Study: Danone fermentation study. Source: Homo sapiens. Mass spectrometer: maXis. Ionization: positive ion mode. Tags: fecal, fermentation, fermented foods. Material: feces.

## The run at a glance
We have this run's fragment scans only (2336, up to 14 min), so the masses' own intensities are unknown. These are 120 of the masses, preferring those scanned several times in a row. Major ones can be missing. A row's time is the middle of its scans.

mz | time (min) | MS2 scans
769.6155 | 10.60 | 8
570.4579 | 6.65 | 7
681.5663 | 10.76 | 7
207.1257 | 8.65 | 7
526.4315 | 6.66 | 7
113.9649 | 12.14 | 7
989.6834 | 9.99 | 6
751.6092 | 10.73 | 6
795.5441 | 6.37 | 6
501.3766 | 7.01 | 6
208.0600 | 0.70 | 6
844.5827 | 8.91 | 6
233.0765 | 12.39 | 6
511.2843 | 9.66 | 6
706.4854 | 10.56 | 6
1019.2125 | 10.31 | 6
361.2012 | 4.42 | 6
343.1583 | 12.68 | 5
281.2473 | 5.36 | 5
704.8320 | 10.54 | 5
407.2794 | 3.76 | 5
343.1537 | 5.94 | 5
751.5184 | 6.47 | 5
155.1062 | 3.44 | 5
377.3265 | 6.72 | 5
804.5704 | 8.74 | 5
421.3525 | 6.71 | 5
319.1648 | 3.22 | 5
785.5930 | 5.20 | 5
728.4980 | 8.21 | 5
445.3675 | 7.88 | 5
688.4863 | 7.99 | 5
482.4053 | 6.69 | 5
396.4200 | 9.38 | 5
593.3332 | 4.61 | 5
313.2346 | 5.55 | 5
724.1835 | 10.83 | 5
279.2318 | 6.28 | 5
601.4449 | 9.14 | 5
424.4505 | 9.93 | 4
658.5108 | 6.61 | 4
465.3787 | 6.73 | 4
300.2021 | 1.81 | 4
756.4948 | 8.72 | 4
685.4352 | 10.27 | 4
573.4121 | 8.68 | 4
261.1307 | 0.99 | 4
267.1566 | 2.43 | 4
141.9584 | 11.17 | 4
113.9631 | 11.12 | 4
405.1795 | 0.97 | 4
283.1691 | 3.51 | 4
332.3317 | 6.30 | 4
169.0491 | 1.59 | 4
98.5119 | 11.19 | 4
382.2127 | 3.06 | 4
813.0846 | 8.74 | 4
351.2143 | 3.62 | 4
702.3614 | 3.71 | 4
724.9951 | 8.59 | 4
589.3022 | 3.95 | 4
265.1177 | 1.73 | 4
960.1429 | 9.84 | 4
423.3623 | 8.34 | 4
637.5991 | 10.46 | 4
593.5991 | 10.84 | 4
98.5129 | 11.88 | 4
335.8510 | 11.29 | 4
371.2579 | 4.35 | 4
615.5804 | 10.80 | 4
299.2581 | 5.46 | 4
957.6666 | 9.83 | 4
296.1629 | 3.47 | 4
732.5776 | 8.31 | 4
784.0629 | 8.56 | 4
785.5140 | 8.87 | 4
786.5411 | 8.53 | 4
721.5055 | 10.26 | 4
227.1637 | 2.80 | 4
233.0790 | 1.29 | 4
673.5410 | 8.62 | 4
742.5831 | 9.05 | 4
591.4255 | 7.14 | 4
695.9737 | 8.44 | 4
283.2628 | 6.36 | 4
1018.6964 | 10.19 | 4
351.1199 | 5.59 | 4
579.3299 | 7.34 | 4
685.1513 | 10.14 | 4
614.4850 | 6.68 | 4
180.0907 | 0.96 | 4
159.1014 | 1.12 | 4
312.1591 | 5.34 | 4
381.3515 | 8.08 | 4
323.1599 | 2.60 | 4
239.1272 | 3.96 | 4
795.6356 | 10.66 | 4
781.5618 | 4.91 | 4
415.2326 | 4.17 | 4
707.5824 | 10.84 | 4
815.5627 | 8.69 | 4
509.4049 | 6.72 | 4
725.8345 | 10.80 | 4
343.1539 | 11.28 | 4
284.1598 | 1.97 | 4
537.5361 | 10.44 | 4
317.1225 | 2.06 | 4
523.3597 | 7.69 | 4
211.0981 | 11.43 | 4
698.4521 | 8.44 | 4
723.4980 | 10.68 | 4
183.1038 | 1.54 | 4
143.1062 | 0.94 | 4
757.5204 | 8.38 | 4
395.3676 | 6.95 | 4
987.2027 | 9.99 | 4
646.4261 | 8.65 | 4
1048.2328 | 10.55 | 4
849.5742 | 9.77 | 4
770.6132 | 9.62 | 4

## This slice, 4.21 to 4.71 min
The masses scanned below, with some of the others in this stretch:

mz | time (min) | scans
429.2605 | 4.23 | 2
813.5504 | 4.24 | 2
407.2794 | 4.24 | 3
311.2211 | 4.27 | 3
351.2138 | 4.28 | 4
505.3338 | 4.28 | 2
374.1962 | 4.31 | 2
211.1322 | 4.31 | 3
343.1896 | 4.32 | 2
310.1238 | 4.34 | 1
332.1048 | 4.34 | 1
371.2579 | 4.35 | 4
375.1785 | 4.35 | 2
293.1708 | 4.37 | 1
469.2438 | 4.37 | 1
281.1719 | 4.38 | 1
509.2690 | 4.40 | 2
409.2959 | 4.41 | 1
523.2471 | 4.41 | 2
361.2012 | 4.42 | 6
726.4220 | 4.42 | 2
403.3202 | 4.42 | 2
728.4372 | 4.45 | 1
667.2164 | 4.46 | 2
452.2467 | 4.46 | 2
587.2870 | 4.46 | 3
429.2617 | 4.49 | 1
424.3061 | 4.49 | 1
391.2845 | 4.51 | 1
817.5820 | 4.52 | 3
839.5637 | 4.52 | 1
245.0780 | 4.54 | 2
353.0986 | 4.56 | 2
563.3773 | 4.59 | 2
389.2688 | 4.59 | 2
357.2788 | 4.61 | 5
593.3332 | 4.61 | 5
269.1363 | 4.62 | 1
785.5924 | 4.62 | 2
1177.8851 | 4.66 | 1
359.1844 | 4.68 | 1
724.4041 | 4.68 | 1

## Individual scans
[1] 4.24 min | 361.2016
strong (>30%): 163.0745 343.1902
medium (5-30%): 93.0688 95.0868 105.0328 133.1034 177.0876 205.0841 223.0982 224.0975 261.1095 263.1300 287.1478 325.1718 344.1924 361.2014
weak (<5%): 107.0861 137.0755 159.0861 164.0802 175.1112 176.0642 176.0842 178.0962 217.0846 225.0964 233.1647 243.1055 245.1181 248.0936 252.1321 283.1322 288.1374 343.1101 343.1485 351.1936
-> Tentative composition C21H29O5+.
Peaks:
  361.2014 precursor
  343.1902 C21H27O4+ (H2O lost)
  283.1322 C18H19O3+
  217.0846 C13H13O3+
  175.1112 C12H15O+
  163.0745 C10H11O2+
  105.0328 C7H5O+
  93.0688 C7H9+

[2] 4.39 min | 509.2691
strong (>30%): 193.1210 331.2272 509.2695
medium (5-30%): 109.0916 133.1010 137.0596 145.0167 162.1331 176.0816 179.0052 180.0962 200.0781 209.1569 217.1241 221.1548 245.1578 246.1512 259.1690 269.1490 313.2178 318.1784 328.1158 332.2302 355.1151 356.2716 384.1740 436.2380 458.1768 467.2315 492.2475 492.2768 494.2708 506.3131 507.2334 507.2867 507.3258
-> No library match. No formula scored well. Fragments with one fitting formula: 137.0596 C8H9O2+, 133.1010 C10H13+.

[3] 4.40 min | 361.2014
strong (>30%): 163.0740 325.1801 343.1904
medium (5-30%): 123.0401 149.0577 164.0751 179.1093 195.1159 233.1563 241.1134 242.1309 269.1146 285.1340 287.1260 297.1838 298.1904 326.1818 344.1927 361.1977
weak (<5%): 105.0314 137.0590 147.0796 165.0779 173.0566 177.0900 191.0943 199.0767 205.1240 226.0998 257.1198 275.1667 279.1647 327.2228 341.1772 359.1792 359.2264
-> C21H29O5+; most likely C21H28O5 as [M+H]+. No structure assigned.
Structure candidates for C21H28O5 [M+H]+, most likely first:
  Aldosterone, CC12CCC(=O)C=C1CCC1C2C(O)CC2(C=O)C(C(=O)CO)CCC12 (0.07)
  aldosterone hemiacetal, CC12CCC(=O)C=C1CCC1C2C2CC3(C(O)O2)C(C(=O)CO)CCC13 (0.04)
  something else (0.89)
Peaks:
  361.1977 precursor
  343.1904 C21H27O4+ (H2O lost)
  325.1801 C21H25O3+ (2 H2O lost)
  297.1838 C20H25O2+ (CH2O2 + H2O lost)
  287.1260 C17H19O4+ (C4H10O lost)
  195.1159 C15H15+
  163.0740 C10H11O2+

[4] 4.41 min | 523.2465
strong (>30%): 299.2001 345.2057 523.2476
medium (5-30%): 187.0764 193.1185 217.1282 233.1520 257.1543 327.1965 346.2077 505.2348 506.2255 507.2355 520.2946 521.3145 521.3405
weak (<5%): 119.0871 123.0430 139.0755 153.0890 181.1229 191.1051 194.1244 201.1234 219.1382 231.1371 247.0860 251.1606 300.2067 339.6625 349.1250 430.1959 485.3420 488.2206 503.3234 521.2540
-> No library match. No formula scored well. Mass differences fit H2O to 505.2348. Fragments with one fitting formula: 139.0755 C8H11O2+.

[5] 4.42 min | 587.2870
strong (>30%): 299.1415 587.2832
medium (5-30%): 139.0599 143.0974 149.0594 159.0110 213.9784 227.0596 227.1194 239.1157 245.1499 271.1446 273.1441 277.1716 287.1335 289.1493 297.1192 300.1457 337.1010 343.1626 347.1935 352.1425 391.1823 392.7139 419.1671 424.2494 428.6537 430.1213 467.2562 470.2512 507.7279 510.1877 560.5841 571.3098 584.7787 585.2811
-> Tentative composition C33H39N4O6+. This scan alone may not settle the call.

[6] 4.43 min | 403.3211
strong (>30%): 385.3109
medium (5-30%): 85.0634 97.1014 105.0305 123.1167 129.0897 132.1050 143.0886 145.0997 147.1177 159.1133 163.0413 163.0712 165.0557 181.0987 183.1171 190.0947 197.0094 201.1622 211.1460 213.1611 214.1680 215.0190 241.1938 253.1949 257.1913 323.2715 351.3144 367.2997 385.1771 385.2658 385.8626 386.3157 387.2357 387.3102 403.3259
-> Tentative composition C26H43O3+.

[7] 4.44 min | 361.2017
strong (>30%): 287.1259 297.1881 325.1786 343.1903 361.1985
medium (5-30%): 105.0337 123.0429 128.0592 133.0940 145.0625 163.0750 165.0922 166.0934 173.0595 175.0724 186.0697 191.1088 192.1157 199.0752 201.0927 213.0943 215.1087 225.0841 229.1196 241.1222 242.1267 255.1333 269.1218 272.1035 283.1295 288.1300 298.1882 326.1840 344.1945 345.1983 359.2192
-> C21H29O5+; most likely C21H28O5 as [M+H]+. No structure assigned.
Peaks:
  361.1985 precursor
  343.1903 C21H27O4+ (H2O lost)
  325.1786 C21H25O3+ (2 H2O lost)
  287.1259 C17H19O4+ (C4H10O lost)
  241.1222 C16H17O2+
  199.0752 C13H11O2+
  173.0595 C11H9O2+
  163.0750 C10H11O2+
  123.0429 C7H7O2+
  105.0337 C7H5O+

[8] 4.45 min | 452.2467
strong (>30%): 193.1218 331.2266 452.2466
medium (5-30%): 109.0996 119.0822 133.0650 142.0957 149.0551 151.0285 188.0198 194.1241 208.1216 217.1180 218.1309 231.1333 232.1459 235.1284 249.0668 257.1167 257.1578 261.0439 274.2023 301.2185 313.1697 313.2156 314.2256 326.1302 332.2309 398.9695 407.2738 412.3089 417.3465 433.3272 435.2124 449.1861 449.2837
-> Tentative composition C24H38NO5S+.
Peaks:
  452.2466 precursor
  331.2266 C21H31O3+
  313.2156 C21H29O2+
  301.2185 C17H33O2S+
  257.1167 C16H17O3+
  193.1218 C12H17O2+
  133.0650 C9H9O+

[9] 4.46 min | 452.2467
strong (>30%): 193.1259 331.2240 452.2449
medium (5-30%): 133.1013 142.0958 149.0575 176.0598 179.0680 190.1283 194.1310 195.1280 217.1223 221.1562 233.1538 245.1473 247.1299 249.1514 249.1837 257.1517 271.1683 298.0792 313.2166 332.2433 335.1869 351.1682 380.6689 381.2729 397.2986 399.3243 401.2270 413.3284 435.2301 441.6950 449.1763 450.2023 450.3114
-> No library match. No formula scored well. Fragments with one fitting formula: 133.1013 C10H13+.

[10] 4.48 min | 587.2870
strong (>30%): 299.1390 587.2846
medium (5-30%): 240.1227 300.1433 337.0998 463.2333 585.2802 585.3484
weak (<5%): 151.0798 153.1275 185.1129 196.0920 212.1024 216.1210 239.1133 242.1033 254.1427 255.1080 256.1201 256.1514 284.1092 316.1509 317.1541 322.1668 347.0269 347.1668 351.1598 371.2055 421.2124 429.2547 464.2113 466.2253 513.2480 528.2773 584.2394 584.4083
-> Tentative composition C33H39N4O6+. Likely class: Tetrapyrroles and derivatives.
Peaks:
  463.2333 C26H31N4O4+
  299.1390 C17H19N2O3+
  240.1227 C12H18NO4+

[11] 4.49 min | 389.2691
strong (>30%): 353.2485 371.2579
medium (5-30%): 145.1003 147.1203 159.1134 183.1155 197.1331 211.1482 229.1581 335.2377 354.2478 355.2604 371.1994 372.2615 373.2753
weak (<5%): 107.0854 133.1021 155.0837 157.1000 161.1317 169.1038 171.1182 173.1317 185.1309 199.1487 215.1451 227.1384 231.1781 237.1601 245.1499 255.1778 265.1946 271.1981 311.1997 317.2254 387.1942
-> C24H37O4+; most likely C24H36O4 as [M+H]+. No structure assigned. This scan alone may not settle the call.
Structure candidates for C24H36O4 [M+H]+, most likely first:
  3beta-Hydroxy-11-oxo-5beta-chol-8-en-24-oic Acid, CC(CCC(=O)O)C1CCC2C3=C(C(=O)CC21C)C1(C)CCC(O)CC1CC3 (0.09)
  3,12-Diketocholanic acid, CC(CCC(=O)O)C1CCC2C3CCC4CC(=O)CCC4(C)C3CC(=O)C12C (0.09)
  3alpha-Hydroxy-15-oxo-5beta-chol-8-en-24-oic Acid, CC(CCC(=O)O)C1CC(=O)C2C3=C(CCC21C)C1(C)CCC(O)CC1CC3 (0.06)
  3beta-Hydroxy-7-oxochol-5-en-24-oic Acid, CC(CCC(=O)O)C1CCC2C3C(=O)C=C4CC(O)CCC4(C)C3CCC12C (0.04)
  7alpha-hydroxy-3-oxochol-4-en-24-oate, CC(CCC(=O)O)C1CCC2C3C(O)CC4=CC(=O)CCC4(C)C3CCC12C (0.03)
  something else (0.69)
Peaks:
  371.2579 C24H35O3+ (H2O lost)
  317.2254 C24H29+
  229.1581 C16H21O+
  211.1482 C16H19+
  183.1155 C14H15+
  161.1317 C12H17+
  145.1003 C11H13+
  107.0854 C8H11+

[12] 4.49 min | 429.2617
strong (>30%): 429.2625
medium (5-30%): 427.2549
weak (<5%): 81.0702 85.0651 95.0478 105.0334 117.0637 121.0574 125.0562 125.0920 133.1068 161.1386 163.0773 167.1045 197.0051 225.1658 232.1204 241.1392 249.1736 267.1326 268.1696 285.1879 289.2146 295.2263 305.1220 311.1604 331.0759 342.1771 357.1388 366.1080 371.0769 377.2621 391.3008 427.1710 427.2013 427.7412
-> Ion formula C24H38NaO5+; adduct and structure open. Another ion of the same compound would help confirm this.

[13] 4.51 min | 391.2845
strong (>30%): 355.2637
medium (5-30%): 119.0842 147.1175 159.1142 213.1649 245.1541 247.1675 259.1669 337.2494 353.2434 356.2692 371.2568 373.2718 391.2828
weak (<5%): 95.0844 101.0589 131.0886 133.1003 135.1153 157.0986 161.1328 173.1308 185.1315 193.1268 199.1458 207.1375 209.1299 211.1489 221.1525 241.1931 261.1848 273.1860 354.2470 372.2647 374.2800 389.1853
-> [M+H-H2O]+ of C24H40O5; probably cholic acid, CC(CCC(=O)O)C1CCC2C3C(O)CC4CC(O)CCC4(C)C3CC(O)C12C or a near isomer. Likely class: Steroids and steroid derivatives.
Structure candidates, most likely first:
  cholic acid, CC(CCC(=O)O)C1CCC2C3C(O)CC4CC(O)CCC4(C)C3CC(O)C12C as [M+H-H2O]+ (0.36)
  CC(CCC(=O)O)C1CCC2C3CCC4CC(O)CCC4(C)C34OC4CC12C as [M+H]+ (0.04)
  3beta-Hydroxy-11-oxo-5beta-cholan-24-oic Acid, CC(CCC(=O)O)C1CCC2C3CCC4CC(O)CCC4(C)C3C(=O)CC12C as [M+H]+ (0.04)
  CC(CCC(=O)O)C1CCC2C3C(O)CC4CC(O)CCC4(C)C3C(O)CC12C as [M+H-H2O]+ (0.04)
  3alpha,12alpha,15alpha-Trihydroxy-5beta-cholan-24-oic Acid, CC(CCC(=O)O)C1CC(O)C2C3CCC4CC(O)CCC4(C)C3CC(O)C12C as [M+H-H2O]+ (0.04)
  something else (0.48)
Peaks:
  391.2828 precursor
  373.2718 C24H37O3+ (H2O lost)
  355.2637 C24H35O2+ (2 H2O lost)
  161.1328 C12H17+

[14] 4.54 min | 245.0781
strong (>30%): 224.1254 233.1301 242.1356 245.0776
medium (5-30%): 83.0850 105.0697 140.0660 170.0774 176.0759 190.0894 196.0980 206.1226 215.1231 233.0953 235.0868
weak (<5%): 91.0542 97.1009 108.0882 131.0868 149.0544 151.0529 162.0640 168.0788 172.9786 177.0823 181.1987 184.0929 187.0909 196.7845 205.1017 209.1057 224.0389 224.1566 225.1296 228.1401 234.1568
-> Tentative composition C12H14NaO4+. This scan alone may not settle the call. Much of the strong signal is not assigned to this ion.

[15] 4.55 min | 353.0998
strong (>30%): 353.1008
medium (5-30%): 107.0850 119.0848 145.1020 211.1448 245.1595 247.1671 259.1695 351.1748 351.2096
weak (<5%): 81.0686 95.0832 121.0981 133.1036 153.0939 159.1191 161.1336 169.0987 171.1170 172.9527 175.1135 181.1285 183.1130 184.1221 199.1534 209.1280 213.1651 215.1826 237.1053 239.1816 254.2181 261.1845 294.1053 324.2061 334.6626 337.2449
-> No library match. No formula scored well. Fragments with one fitting formula: 171.1170 C13H15+, 119.0848 C9H11+, 107.0850 C8H11+.

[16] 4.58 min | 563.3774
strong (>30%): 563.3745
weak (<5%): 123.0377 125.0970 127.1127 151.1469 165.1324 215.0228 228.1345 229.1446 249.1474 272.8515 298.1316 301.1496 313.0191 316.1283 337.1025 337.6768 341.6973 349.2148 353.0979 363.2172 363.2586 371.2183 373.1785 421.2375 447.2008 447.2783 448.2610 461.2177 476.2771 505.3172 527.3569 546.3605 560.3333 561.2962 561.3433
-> Tentative composition C27H56NaO10+. Another ion of the same compound would help confirm this.

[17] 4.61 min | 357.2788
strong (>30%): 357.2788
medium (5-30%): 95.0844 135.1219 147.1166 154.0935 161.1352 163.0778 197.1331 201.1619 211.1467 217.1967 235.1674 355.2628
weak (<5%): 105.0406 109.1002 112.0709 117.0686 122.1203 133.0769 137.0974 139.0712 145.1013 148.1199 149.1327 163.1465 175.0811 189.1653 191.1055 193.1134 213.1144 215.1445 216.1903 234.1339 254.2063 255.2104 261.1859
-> Tentative composition C24H37O2+.

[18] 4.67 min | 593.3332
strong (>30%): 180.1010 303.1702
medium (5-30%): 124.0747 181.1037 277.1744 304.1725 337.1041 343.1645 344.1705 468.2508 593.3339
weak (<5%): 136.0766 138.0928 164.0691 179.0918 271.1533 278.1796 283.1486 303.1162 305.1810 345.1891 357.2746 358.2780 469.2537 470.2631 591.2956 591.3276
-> Tentatively Urobilinogen, CCC1=C(C)C(Cc2[nH]c(Cc3[nH]c(CC4NC(=O)C(C)=C4CC)c(C)c3CCC(=O)O)c(CCC(=O)O)c2C)NC1=O (C33H44N4O6, [M+H]+).
Structure candidates for C33H44N4O6 [M+H]+, most likely first:
  Urobilinogen, CCC1=C(C)C(Cc2[nH]c(Cc3[nH]c(CC4NC(=O)C(C)=C4CC)c(C)c3CCC(=O)O)c(CCC(=O)O)c2C)NC1=O (0.63)
  CCC1=C(C)C(Cc2[nH]c(Cc3[nH]c(CC4NC(=O)C(CC)=C4C)c(C)c3CCC(=O)O)c(CCC(=O)O)c2C)NC1=O (0.06)
  something else (0.31)
Peaks:
  593.3339 precursor
  468.2508 C31H34NO3+
  343.1645 C19H23N2O4+
  305.1810 C12H25N4O5+
  303.1702 C17H23N2O3+
  277.1744 C12H25N2O5+
  180.1010 C10H14NO2+
  124.0747 C7H10NO+

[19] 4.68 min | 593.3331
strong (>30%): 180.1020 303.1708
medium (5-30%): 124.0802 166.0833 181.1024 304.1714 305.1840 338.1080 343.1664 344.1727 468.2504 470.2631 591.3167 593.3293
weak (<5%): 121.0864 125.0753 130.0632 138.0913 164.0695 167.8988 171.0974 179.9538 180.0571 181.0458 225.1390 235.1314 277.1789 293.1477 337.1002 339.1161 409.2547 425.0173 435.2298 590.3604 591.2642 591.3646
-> Tentatively Urobilinogen, CCC1=C(C)C(Cc2[nH]c(Cc3[nH]c(CC4NC(=O)C(C)=C4CC)c(C)c3CCC(=O)O)c(CCC(=O)O)c2C)NC1=O (C33H44N4O6, [M+H]+). Likely class: Tetrapyrroles and derivatives.
Structure candidates for C33H44N4O6 [M+H]+, most likely first:
  Urobilinogen, CCC1=C(C)C(Cc2[nH]c(Cc3[nH]c(CC4NC(=O)C(C)=C4CC)c(C)c3CCC(=O)O)c(CCC(=O)O)c2C)NC1=O (0.62)
  CCC1=C(C)C(Cc2[nH]c(Cc3[nH]c(CC4NC(=O)C(CC)=C4C)c(C)c3CCC(=O)O)c(CCC(=O)O)c2C)NC1=O (0.06)
  something else (0.32)
Peaks:
  593.3293 precursor
  470.2631 C26H36N3O5+
  468.2504 C31H34NO3+
  343.1664 C22H21N3O+•
  305.1840 C17H25N2O3+
  303.1708 C17H23N2O3+
  277.1789 C17H25O3+
  180.1020 C10H14NO2+

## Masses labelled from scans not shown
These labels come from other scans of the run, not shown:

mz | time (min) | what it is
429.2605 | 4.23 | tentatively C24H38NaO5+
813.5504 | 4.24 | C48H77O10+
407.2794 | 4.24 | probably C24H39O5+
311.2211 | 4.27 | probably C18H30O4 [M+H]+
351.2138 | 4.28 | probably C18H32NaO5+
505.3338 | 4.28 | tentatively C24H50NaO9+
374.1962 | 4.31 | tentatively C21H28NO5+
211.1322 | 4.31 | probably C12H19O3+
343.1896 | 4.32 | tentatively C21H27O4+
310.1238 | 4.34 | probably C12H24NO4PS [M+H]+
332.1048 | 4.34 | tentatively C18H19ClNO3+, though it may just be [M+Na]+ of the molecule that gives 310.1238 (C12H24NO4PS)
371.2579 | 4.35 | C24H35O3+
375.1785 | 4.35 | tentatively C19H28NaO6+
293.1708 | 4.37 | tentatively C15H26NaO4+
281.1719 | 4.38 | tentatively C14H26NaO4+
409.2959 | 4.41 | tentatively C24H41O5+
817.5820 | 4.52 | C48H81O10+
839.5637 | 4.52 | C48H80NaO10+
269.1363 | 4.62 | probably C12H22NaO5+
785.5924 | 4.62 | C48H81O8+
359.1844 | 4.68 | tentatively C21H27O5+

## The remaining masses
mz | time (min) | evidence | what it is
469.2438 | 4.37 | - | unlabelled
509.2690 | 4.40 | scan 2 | unlabelled
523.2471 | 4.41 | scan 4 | unlabelled
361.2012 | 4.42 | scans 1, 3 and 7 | probably C21H28O5 [M+H]+
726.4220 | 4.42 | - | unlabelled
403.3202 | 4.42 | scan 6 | tentatively C26H43O3+
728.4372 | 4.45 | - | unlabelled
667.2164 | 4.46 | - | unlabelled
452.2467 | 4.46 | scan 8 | tentatively C24H38NO5S+
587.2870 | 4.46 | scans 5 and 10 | tentatively C33H39N4O6+
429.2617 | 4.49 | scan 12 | probably C24H38NaO5+
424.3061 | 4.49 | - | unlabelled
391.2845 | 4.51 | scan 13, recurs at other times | likely cholic acid or an isomer, C24H40O5 [M+H-H2O]+ (perhaps background, or a peak's tail)
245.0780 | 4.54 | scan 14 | tentatively C12H14NaO4+ (the spectrum may be mixed)
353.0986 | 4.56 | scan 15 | unlabelled
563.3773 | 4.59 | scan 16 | tentatively C27H56NaO10+
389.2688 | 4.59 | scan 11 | probably C24H36O4 [M+H]+
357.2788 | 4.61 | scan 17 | tentatively C24H37O2+
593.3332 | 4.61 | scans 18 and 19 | tentatively Urobilinogen, C33H44N4O6 [M+H]+
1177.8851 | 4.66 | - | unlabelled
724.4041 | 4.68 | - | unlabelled